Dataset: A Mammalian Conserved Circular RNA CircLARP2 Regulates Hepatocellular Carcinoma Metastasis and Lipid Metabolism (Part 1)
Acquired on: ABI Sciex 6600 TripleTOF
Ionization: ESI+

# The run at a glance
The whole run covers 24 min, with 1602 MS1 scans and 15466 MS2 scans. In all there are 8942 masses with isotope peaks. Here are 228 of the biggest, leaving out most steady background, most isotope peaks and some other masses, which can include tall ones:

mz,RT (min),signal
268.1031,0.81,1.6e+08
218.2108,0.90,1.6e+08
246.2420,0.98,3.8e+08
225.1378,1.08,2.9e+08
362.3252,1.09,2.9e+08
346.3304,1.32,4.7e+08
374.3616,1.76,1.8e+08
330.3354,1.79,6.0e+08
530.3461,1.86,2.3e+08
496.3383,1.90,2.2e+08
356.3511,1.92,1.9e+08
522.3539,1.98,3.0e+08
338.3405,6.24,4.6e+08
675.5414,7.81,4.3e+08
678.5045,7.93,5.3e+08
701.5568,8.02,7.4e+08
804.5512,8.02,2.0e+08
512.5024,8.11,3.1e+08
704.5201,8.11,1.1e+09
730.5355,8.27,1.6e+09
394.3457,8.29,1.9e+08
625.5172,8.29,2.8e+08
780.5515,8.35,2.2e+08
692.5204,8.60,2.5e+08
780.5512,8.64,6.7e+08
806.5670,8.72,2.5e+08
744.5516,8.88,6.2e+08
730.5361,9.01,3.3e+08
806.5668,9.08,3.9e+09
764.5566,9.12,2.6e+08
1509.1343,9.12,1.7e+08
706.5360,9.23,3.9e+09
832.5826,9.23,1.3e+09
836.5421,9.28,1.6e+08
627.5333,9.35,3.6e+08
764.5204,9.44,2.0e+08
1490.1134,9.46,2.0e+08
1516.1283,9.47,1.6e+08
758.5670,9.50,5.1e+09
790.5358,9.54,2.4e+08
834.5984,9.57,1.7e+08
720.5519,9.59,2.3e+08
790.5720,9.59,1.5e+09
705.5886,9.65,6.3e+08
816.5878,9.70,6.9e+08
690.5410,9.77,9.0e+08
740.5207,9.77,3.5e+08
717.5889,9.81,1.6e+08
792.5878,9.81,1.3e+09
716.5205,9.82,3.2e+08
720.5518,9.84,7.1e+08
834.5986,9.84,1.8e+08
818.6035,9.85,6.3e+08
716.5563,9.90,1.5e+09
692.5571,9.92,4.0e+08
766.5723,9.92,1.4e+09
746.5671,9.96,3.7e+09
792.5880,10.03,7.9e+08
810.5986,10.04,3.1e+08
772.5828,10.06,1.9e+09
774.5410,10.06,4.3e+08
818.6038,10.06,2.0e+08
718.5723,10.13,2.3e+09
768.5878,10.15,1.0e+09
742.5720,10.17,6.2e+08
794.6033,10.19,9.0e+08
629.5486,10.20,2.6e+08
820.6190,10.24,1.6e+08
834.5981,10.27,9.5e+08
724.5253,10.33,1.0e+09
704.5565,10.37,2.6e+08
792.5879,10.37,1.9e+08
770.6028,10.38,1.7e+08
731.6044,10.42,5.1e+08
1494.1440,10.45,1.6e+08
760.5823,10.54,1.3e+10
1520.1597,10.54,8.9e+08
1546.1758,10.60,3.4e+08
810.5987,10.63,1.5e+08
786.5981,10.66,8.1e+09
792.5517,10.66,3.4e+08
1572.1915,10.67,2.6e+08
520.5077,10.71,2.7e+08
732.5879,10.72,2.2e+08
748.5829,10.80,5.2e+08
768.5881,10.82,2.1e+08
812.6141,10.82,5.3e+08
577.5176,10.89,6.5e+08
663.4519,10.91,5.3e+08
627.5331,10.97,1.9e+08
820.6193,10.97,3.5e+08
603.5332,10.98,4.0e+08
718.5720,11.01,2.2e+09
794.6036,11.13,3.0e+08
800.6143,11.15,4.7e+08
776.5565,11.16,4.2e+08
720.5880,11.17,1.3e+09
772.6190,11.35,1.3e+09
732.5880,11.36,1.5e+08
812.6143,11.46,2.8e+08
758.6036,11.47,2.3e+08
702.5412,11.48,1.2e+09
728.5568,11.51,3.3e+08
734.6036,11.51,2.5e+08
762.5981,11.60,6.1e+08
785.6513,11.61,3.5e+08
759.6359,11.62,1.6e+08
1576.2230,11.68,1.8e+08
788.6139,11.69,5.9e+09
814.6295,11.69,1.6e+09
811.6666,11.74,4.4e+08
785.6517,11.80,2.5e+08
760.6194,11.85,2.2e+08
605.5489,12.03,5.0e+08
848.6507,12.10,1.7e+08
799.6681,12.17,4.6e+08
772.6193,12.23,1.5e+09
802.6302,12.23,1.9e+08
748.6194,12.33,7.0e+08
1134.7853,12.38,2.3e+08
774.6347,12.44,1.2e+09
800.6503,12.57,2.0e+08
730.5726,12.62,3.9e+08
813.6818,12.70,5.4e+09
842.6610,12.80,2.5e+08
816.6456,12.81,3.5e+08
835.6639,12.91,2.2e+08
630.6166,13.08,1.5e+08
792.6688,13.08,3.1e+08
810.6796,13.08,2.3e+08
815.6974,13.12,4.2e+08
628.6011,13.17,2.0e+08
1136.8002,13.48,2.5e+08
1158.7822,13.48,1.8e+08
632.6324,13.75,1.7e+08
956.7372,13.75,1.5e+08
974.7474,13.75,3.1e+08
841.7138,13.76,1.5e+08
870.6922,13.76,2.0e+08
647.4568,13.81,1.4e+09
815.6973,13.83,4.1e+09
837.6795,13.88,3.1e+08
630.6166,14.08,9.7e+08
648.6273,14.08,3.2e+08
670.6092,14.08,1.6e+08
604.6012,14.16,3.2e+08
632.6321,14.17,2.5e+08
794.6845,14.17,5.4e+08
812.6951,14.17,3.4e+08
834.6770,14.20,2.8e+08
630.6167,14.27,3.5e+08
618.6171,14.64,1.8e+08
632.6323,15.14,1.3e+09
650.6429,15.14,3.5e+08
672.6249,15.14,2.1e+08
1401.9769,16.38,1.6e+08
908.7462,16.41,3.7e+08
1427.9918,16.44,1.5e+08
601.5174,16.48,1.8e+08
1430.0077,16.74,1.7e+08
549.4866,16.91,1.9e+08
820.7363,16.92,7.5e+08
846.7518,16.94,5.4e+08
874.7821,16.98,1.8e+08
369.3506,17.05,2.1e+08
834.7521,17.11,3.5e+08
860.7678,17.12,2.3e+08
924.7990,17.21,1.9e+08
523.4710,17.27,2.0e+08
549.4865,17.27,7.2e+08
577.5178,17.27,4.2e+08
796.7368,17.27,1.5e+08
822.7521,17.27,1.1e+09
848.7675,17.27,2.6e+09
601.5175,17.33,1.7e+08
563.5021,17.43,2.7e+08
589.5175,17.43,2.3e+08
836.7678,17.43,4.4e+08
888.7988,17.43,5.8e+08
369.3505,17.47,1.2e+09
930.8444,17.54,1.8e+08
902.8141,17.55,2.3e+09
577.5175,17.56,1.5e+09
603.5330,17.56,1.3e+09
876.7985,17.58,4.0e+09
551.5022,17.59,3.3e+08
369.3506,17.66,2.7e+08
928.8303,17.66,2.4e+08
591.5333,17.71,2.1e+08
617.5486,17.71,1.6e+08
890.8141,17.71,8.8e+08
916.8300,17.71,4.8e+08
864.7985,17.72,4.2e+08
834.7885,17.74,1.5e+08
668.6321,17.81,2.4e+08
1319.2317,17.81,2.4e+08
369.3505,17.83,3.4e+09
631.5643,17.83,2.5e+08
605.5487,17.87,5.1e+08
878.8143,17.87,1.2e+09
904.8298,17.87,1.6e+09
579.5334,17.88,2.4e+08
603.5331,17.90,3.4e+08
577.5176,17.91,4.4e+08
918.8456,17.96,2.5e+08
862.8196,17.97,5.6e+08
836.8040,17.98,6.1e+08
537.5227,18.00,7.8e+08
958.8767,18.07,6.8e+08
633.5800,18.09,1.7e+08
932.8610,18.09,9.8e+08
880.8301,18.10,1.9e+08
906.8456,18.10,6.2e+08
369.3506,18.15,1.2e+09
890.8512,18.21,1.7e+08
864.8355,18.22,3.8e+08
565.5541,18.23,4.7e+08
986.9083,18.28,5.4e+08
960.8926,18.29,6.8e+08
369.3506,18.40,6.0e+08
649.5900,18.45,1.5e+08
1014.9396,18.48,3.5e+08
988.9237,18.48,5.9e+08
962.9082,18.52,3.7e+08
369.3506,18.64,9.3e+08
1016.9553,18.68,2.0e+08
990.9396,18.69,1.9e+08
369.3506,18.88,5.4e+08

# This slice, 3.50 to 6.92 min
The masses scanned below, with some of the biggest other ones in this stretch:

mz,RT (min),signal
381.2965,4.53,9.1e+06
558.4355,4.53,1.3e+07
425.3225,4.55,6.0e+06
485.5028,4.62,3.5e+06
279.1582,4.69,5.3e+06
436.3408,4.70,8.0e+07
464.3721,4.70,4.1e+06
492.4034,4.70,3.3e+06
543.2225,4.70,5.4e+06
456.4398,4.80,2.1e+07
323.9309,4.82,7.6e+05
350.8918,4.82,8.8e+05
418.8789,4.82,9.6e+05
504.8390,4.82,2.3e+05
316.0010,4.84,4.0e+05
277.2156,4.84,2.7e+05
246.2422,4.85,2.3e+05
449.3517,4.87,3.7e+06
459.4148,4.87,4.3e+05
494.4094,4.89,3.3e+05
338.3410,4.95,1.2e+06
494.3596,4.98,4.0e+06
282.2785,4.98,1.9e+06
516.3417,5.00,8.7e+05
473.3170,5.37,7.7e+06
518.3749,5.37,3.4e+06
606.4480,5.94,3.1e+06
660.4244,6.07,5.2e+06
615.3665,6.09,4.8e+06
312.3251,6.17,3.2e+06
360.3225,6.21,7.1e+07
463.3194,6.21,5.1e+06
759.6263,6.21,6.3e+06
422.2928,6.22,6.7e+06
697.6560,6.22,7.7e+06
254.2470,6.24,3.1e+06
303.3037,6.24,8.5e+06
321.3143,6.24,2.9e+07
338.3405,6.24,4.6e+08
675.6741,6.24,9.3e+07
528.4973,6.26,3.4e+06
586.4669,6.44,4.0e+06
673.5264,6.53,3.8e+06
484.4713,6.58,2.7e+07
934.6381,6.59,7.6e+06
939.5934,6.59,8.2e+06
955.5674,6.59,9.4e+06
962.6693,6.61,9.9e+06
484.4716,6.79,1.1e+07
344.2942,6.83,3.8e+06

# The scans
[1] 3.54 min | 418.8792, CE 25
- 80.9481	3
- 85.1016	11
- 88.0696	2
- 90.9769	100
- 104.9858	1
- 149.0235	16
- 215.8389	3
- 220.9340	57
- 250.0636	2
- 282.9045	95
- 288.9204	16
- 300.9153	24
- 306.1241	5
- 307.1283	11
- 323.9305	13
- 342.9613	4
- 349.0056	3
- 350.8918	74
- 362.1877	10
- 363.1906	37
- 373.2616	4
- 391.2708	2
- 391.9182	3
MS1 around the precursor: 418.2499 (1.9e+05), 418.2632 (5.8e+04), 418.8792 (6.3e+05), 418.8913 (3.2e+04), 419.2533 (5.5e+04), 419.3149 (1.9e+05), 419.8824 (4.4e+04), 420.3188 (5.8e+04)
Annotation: Likely inorganic or metal-containing ion. Confidence 0.80.

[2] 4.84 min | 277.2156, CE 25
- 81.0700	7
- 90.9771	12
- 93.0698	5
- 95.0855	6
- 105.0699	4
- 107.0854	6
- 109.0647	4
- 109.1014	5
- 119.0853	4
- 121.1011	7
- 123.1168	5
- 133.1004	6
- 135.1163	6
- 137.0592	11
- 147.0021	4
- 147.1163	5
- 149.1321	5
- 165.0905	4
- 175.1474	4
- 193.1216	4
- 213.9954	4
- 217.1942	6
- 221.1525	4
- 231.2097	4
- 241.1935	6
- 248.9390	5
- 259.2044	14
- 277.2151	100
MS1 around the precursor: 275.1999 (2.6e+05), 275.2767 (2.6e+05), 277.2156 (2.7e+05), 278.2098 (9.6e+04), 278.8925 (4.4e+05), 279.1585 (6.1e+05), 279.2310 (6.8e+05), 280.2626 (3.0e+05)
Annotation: Ion formula C18H29O2+; adduct and structure open. Confidence 1.00.
Peak assignments: m/z 81.0700 C6H9+ loss of C12H20O2 | m/z 93.0698 C7H9+ loss of C11H20O2 | m/z 95.0855 C7H11+ loss of C11H18O2 | m/z 105.0699 C8H9+ loss of C10H20O2 | m/z 107.0854 C8H11+ loss of C10H18O2 | m/z 109.0647 C7H9O+ loss of C11H20O | m/z 109.1014 C8H13+ loss of C10H16O2 | m/z 119.0853 C9H11+ loss of C9H18O2 | m/z 121.1011 C9H13+ loss of C9H16O2 | m/z 123.1168 C9H15+ loss of C9H14O2 | m/z 133.1004 C10H13+ loss of C8H16O2 | m/z 135.1163 C10H15+ loss of C8H14O2 | m/z 137.0592 C8H9O2+ loss of C10H20 | m/z 147.1163 C11H15+ loss of C7H14O2 | m/z 149.1321 C11H17+ loss of C7H12O2 | m/z 165.0905 C10H13O2+ loss of C8H16 | m/z 175.1474 C13H19+ loss of C5H10O2 | m/z 193.1216 C12H17O2+ loss of C6H12 | m/z 217.1942 C16H25+ loss of C2H4O2 | m/z 277.2151 C18H29O2+ (precursor)

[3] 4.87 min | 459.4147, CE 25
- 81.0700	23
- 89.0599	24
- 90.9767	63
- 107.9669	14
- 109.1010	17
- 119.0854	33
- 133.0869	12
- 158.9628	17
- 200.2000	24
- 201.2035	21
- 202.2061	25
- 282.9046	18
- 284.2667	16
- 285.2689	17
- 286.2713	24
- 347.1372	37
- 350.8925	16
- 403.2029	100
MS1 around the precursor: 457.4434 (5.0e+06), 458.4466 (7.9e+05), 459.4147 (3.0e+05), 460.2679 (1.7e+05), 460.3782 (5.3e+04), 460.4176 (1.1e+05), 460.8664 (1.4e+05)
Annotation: Low-mass fragments fit 119.0854 C9H11+, 109.1010 C8H13+, 89.0599 C4H9O2+, 81.0700 C6H9+. No confident formula. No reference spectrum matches.

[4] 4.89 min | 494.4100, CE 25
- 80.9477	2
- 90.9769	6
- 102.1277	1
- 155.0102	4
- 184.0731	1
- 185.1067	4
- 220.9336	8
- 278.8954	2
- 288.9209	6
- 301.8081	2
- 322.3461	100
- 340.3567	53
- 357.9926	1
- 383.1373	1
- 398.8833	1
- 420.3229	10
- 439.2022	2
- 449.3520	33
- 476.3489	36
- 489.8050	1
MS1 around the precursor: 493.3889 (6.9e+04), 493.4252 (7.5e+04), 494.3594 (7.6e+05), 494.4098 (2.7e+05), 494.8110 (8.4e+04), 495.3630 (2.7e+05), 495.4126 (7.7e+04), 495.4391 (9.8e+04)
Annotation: Tentative composition C30H54NO4+. The selected precursor is its M+2 isotope peak. Confidence 0.80. The spectrum may be mixed.

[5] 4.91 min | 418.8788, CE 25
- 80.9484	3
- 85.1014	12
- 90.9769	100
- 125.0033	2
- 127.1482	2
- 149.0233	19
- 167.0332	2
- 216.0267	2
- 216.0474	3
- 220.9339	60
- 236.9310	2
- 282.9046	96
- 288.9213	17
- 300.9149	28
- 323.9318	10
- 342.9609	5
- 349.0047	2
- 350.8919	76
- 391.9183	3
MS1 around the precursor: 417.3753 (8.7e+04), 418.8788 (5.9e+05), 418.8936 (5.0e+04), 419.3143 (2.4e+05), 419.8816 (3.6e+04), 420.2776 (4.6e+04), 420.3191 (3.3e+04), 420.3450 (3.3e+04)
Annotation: Likely inorganic or metal-containing ion. Confidence 0.80.

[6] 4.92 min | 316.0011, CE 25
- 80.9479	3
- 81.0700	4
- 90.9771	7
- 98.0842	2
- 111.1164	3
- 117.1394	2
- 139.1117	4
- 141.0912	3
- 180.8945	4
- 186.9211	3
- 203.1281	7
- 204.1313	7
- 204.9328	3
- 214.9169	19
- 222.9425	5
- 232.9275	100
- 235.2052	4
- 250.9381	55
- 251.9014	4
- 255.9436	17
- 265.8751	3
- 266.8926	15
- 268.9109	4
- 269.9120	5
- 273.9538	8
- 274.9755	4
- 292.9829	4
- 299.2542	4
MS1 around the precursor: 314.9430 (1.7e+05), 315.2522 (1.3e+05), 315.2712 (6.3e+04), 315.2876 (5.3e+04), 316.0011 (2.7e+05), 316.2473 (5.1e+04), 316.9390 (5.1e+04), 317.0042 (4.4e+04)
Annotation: Likely inorganic or metal-containing ion. Confidence 0.80.

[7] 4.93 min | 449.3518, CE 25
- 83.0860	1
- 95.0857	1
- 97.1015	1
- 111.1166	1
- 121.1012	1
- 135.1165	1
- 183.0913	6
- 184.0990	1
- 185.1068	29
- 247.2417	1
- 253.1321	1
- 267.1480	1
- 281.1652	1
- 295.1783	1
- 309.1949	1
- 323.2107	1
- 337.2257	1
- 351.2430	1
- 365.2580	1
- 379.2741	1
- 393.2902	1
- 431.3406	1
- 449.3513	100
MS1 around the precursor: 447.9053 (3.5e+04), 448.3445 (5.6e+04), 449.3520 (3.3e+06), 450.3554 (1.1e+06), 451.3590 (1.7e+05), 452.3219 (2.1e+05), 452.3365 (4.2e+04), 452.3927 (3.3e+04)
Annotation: Ion formula C30H45N2O+; adduct and structure open. Confidence 0.99. Class: Benzene and substituted derivatives.
Peak assignments: m/z 183.0913 C12H11N2+ | m/z 185.1068 C12H13N2+ | m/z 281.1652 C18H21N2O+ loss of C12H24 | m/z 449.3513 C30H45N2O+ (precursor)

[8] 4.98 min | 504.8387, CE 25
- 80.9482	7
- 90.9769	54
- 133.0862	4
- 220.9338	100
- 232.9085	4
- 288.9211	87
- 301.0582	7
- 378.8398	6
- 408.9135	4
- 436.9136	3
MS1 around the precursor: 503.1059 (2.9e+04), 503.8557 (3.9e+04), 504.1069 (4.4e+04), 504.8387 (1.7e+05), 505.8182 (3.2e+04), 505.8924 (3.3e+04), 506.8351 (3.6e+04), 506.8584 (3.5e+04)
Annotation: Likely inorganic or metal-containing ion. Confidence 0.80.

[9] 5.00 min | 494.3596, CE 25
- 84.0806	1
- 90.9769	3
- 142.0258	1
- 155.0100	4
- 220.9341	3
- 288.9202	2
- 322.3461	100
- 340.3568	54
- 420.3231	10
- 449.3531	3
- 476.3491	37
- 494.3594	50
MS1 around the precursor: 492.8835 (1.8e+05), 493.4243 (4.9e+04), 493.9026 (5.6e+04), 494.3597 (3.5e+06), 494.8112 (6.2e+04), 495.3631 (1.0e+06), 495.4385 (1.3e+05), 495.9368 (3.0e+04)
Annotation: [M+H]+ of LPE O-20:1, C25H52NO6P. Confidence 0.91.
Peak assignments: m/z 155.0100 C3H8O5P+ | m/z 322.3461 C22H44N+ loss of C3H9O6P | m/z 340.3568 C22H46NO+ loss of C3H7O5P | m/z 420.3231 C22H47NO4P+ loss of C3H6O2 | m/z 476.3491 C25H51NO5P+ loss of H2O | m/z 494.3594 C25H53NO6P+ (precursor)

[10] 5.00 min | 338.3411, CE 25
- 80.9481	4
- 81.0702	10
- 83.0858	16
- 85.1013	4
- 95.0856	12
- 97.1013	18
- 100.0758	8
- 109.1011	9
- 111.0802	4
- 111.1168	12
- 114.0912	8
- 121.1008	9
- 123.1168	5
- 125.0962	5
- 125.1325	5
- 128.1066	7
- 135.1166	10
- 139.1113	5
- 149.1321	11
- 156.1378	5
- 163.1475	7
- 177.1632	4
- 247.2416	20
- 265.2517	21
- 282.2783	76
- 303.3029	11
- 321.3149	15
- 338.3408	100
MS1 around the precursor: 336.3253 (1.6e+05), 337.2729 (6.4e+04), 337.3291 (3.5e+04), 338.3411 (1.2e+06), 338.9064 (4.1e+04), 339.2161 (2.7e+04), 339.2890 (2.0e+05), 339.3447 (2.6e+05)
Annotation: C22H44NO+; most likely C22H43NO as [M+H]+. No structure assigned. Confidence 0.94.
Peak assignments: m/z 81.0702 C6H9+ | m/z 83.0858 C6H11+ | m/z 85.1013 C6H13+ | m/z 95.0856 C7H11+ | m/z 97.1013 C7H13+ | m/z 100.0758 C5H10NO+ | m/z 109.1011 C8H13+ | m/z 111.0802 C7H11O+ | m/z 111.1168 C8H15+ | m/z 114.0912 C6H12NO+ | m/z 121.1008 C9H13+ | m/z 123.1168 C9H15+ | m/z 125.0962 C8H13O+ | m/z 125.1325 C9H17+ | m/z 128.1066 C7H14NO+ | m/z 135.1166 C10H15+ | m/z 139.1113 C9H15O+ loss of C13H29N | m/z 149.1321 C11H17+ | m/z 156.1378 C9H18NO+ loss of C13H26 | m/z 163.1475 C12H19+ | m/z 177.1632 C13H21+ | m/z 265.2517 C18H33O+ loss of C4H11N | m/z 282.2783 C18H36NO+ loss of C4H8 | m/z 321.3149 C22H41O+ loss of NH3 | m/z 338.3408 C22H44NO+ (precursor)
Structure candidates for C22H43NO [M+H]+, most likely first: 12% N-tert-butyloctadec-9-enamide, CCCCCCCCC=CCCCCCCCC(=O)NC(C)(C)C | 88% not listed

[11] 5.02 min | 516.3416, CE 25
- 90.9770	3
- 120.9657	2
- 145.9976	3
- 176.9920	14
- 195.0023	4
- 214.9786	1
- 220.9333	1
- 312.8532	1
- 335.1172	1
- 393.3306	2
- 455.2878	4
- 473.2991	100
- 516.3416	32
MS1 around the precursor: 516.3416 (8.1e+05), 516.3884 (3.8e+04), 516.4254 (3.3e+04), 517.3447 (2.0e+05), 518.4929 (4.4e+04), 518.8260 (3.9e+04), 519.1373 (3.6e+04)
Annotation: Elutes with scan 9, and the two masses fit one molecule, C25H52NO6P, as [M+H]+ there and [M+Na]+ here. Probably LPE O-20:1, C25H52NO6P, as [M+Na]+. Confidence 0.74.
Peak assignments: m/z 176.9920 C3H7NaO5P+ | m/z 195.0023 C3H9NaO6P+ | m/z 473.2991 C23H47NaO6P+ loss of C2H5N | m/z 516.3416 C25H52NNaO6P+ (precursor)

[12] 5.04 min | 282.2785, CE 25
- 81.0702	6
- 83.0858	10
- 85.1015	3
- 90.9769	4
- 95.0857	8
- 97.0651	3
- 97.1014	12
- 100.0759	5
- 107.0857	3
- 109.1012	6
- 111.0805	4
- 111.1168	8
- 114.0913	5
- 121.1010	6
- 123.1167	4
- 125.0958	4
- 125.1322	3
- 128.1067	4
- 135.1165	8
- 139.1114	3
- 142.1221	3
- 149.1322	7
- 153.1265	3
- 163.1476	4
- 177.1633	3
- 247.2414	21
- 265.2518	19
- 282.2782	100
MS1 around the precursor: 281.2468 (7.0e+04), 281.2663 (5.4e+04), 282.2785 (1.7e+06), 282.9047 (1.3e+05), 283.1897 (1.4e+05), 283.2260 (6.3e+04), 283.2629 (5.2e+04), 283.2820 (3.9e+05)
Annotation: Ion formula C18H36NO+; adduct and structure open. Confidence 0.98. Class: Fatty Acyls.
Peak assignments: m/z 81.0702 C6H9+ | m/z 83.0858 C6H11+ loss of C12H25NO | m/z 85.1015 C6H13+ loss of C12H23NO | m/z 95.0857 C7H11+ loss of C11H25NO | m/z 97.0651 C6H9O+ loss of C12H27N | m/z 97.1014 C7H13+ loss of C11H23NO | m/z 100.0759 C5H10NO+ loss of C13H26 | m/z 107.0857 C8H11+ | m/z 109.1012 C8H13+ loss of C10H23NO | m/z 111.0805 C7H11O+ loss of C11H25N | m/z 111.1168 C8H15+ loss of C10H21NO | m/z 114.0913 C6H12NO+ loss of C12H24 | m/z 121.1010 C9H13+ | m/z 123.1167 C9H15+ loss of C9H21NO | m/z 125.0958 C8H13O+ loss of C10H23N | m/z 125.1322 C9H17+ loss of C9H19NO | m/z 128.1067 C7H14NO+ loss of C11H22 | m/z 135.1165 C10H15+ | m/z 139.1114 C9H15O+ loss of C9H21N | m/z 142.1221 C8H16NO+ loss of C10H20 | m/z 149.1322 C11H17+ | m/z 153.1265 C10H17O+ loss of C8H19N | m/z 247.2414 C18H31+ loss of H2O + NH3 | m/z 265.2518 C18H33O+ loss of NH3 | m/z 282.2782 C18H36NO+ (precursor)

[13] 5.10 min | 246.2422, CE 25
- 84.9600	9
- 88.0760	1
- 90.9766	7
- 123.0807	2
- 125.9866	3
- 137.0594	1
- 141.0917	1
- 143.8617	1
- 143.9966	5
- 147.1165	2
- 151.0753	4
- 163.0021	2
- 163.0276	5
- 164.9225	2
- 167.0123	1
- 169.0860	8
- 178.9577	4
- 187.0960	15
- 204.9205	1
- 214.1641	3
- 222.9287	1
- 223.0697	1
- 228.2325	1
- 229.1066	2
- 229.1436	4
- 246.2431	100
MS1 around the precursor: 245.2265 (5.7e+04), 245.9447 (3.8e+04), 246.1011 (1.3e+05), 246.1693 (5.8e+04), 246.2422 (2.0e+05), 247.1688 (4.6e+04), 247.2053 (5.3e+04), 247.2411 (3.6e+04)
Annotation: Tentative composition C14H32NO2+. The call may need more than this one scan. The spectrum may be mixed.

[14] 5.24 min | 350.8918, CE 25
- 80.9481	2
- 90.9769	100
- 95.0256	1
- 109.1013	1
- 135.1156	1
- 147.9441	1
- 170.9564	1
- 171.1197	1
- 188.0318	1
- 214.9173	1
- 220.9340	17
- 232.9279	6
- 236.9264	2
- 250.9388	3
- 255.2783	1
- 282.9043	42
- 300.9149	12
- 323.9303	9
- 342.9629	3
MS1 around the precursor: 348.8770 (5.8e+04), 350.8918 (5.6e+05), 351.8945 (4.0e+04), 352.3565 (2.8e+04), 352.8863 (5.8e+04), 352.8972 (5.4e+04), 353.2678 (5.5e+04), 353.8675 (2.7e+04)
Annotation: Likely inorganic or metal-containing ion. Confidence 0.80.

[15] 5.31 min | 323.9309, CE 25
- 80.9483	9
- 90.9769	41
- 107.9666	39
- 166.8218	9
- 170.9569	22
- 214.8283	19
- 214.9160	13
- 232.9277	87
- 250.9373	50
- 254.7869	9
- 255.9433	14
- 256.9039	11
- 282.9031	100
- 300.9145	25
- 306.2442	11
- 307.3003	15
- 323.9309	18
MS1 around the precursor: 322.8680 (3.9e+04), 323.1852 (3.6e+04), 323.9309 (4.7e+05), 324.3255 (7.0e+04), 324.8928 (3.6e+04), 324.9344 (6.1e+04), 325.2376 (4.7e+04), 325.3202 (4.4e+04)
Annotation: Likely inorganic or metal-containing ion. Confidence 0.80.

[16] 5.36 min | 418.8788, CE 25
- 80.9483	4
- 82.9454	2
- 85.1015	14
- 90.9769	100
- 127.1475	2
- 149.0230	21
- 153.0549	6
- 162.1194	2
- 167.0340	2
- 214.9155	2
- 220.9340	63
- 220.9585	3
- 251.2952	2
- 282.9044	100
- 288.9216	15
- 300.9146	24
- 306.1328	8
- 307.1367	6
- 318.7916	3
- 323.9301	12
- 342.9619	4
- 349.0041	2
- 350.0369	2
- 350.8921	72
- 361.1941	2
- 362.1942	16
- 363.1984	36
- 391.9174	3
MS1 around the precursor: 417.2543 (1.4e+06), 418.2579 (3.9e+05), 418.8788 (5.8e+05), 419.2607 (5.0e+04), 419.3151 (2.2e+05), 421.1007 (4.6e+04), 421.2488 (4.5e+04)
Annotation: Likely inorganic or metal-containing ion. Confidence 0.80.

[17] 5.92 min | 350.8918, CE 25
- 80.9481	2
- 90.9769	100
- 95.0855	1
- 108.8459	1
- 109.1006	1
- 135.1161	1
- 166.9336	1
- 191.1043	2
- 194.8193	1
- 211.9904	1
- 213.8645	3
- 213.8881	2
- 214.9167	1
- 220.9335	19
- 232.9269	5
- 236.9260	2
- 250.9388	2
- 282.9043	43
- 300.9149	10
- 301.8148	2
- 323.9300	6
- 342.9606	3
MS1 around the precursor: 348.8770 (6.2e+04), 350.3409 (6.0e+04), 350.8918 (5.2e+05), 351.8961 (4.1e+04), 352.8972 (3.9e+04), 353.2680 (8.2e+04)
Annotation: Likely inorganic or metal-containing ion. Confidence 0.80.

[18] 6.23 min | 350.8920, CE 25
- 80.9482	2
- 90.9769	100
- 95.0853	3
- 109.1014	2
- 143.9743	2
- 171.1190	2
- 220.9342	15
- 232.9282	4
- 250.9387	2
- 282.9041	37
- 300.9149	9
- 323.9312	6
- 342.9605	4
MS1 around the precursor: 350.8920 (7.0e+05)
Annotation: Likely inorganic or metal-containing ion. Confidence 0.80.

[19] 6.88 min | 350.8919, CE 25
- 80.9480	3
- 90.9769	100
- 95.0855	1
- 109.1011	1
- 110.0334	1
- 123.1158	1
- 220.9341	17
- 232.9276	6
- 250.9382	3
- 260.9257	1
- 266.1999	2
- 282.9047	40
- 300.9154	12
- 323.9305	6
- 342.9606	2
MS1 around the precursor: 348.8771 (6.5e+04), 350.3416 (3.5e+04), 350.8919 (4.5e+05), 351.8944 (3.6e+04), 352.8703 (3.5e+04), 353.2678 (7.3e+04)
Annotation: Likely inorganic or metal-containing ion. Confidence 0.80.

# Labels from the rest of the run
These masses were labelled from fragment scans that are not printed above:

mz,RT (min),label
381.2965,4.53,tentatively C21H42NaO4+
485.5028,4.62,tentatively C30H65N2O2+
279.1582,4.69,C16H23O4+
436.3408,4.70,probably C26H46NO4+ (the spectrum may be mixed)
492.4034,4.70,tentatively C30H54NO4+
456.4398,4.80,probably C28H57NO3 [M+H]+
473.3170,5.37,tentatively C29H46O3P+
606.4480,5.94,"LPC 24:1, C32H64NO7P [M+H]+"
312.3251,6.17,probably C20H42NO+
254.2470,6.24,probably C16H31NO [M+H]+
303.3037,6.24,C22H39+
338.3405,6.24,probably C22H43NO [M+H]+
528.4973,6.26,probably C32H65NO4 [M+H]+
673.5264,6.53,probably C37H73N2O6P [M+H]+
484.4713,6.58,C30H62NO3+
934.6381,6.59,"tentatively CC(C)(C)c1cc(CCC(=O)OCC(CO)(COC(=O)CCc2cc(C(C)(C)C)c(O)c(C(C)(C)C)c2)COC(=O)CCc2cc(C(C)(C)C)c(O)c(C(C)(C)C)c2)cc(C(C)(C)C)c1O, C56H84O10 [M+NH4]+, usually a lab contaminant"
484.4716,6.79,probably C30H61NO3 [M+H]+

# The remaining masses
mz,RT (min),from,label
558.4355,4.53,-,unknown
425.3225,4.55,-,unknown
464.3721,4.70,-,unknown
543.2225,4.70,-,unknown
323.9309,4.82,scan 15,probably an inorganic or metal-containing ion
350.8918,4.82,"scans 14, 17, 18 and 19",probably an inorganic or metal-containing ion
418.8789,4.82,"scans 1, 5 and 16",probably an inorganic or metal-containing ion
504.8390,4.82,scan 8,probably an inorganic or metal-containing ion
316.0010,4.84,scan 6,probably an inorganic or metal-containing ion
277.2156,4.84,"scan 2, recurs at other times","C18H29O2+ (perhaps background, or a peak's tail)"
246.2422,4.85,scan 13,tentatively C14H32NO2+ (the spectrum may be mixed)
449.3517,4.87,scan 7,C30H45N2O+
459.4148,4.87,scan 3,unknown
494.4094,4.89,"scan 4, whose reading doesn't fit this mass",unknown
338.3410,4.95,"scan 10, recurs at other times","probably C22H43NO [M+H]+ (perhaps background, or a peak's tail)"
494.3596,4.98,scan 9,"LPE O-20:1, C25H52NO6P [M+H]+"
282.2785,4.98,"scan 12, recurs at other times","C18H36NO+ (perhaps background, or a peak's tail)"
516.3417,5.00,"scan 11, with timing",probably [M+Na]+ of the molecule that gives 494.3596 (LPE O-20:1)
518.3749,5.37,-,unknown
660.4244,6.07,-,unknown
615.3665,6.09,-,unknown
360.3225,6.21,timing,probably [M+Na]+ of the molecule that gives 338.3405 (C22H43NO)
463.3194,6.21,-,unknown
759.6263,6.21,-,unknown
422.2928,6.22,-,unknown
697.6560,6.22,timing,probably [2M+Na]+ of the molecule that gives 338.3405 (C22H43NO)
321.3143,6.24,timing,probably [M+H-NH3]+ of the molecule that gives 338.3405 (C22H43NO)
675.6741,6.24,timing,probably [2M+H]+ of the molecule that gives 338.3405 (C22H43NO)
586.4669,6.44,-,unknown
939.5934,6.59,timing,"probably [M+Na]+ of the molecule that gives 934.6381 (C56H84O10), usually a lab contaminant"
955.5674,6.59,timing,"probably [M+K]+ of the molecule that gives 934.6381 (C56H84O10), usually a lab contaminant"
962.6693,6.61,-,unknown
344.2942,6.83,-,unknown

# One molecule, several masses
- At 4.98 min, 2 masses probably come from one molecule, LPE O-20:1 (C25H52NO6P): 494.3596 [M+H]+ and 516.3417 [M+Na]+.
- At 6.24 min, 5 masses probably come from one molecule, C22H43NO: 338.3405 [M+H]+, 360.3225 [M+Na]+, 675.6741 [2M+H]+, 697.6560 [2M+Na]+ and 321.3143 [M+H-NH3]+.
- At 6.59 min, 3 masses probably come from one molecule, tentatively CC(C)(C)c1cc(CCC(=O)OCC(CO)(COC(=O)CCc2cc(C(C)(C)C)c(O)c(C(C)(C)C)c2)COC(=O)CCc2cc(C(C)(C)C)c(O)c(C(C)(C)C)c2)cc(C(C)(C)C)c1O (C56H84O10), usually a lab contaminant: 934.6381 [M+NH4]+, 939.5934 [M+Na]+ and 955.5674 [M+K]+.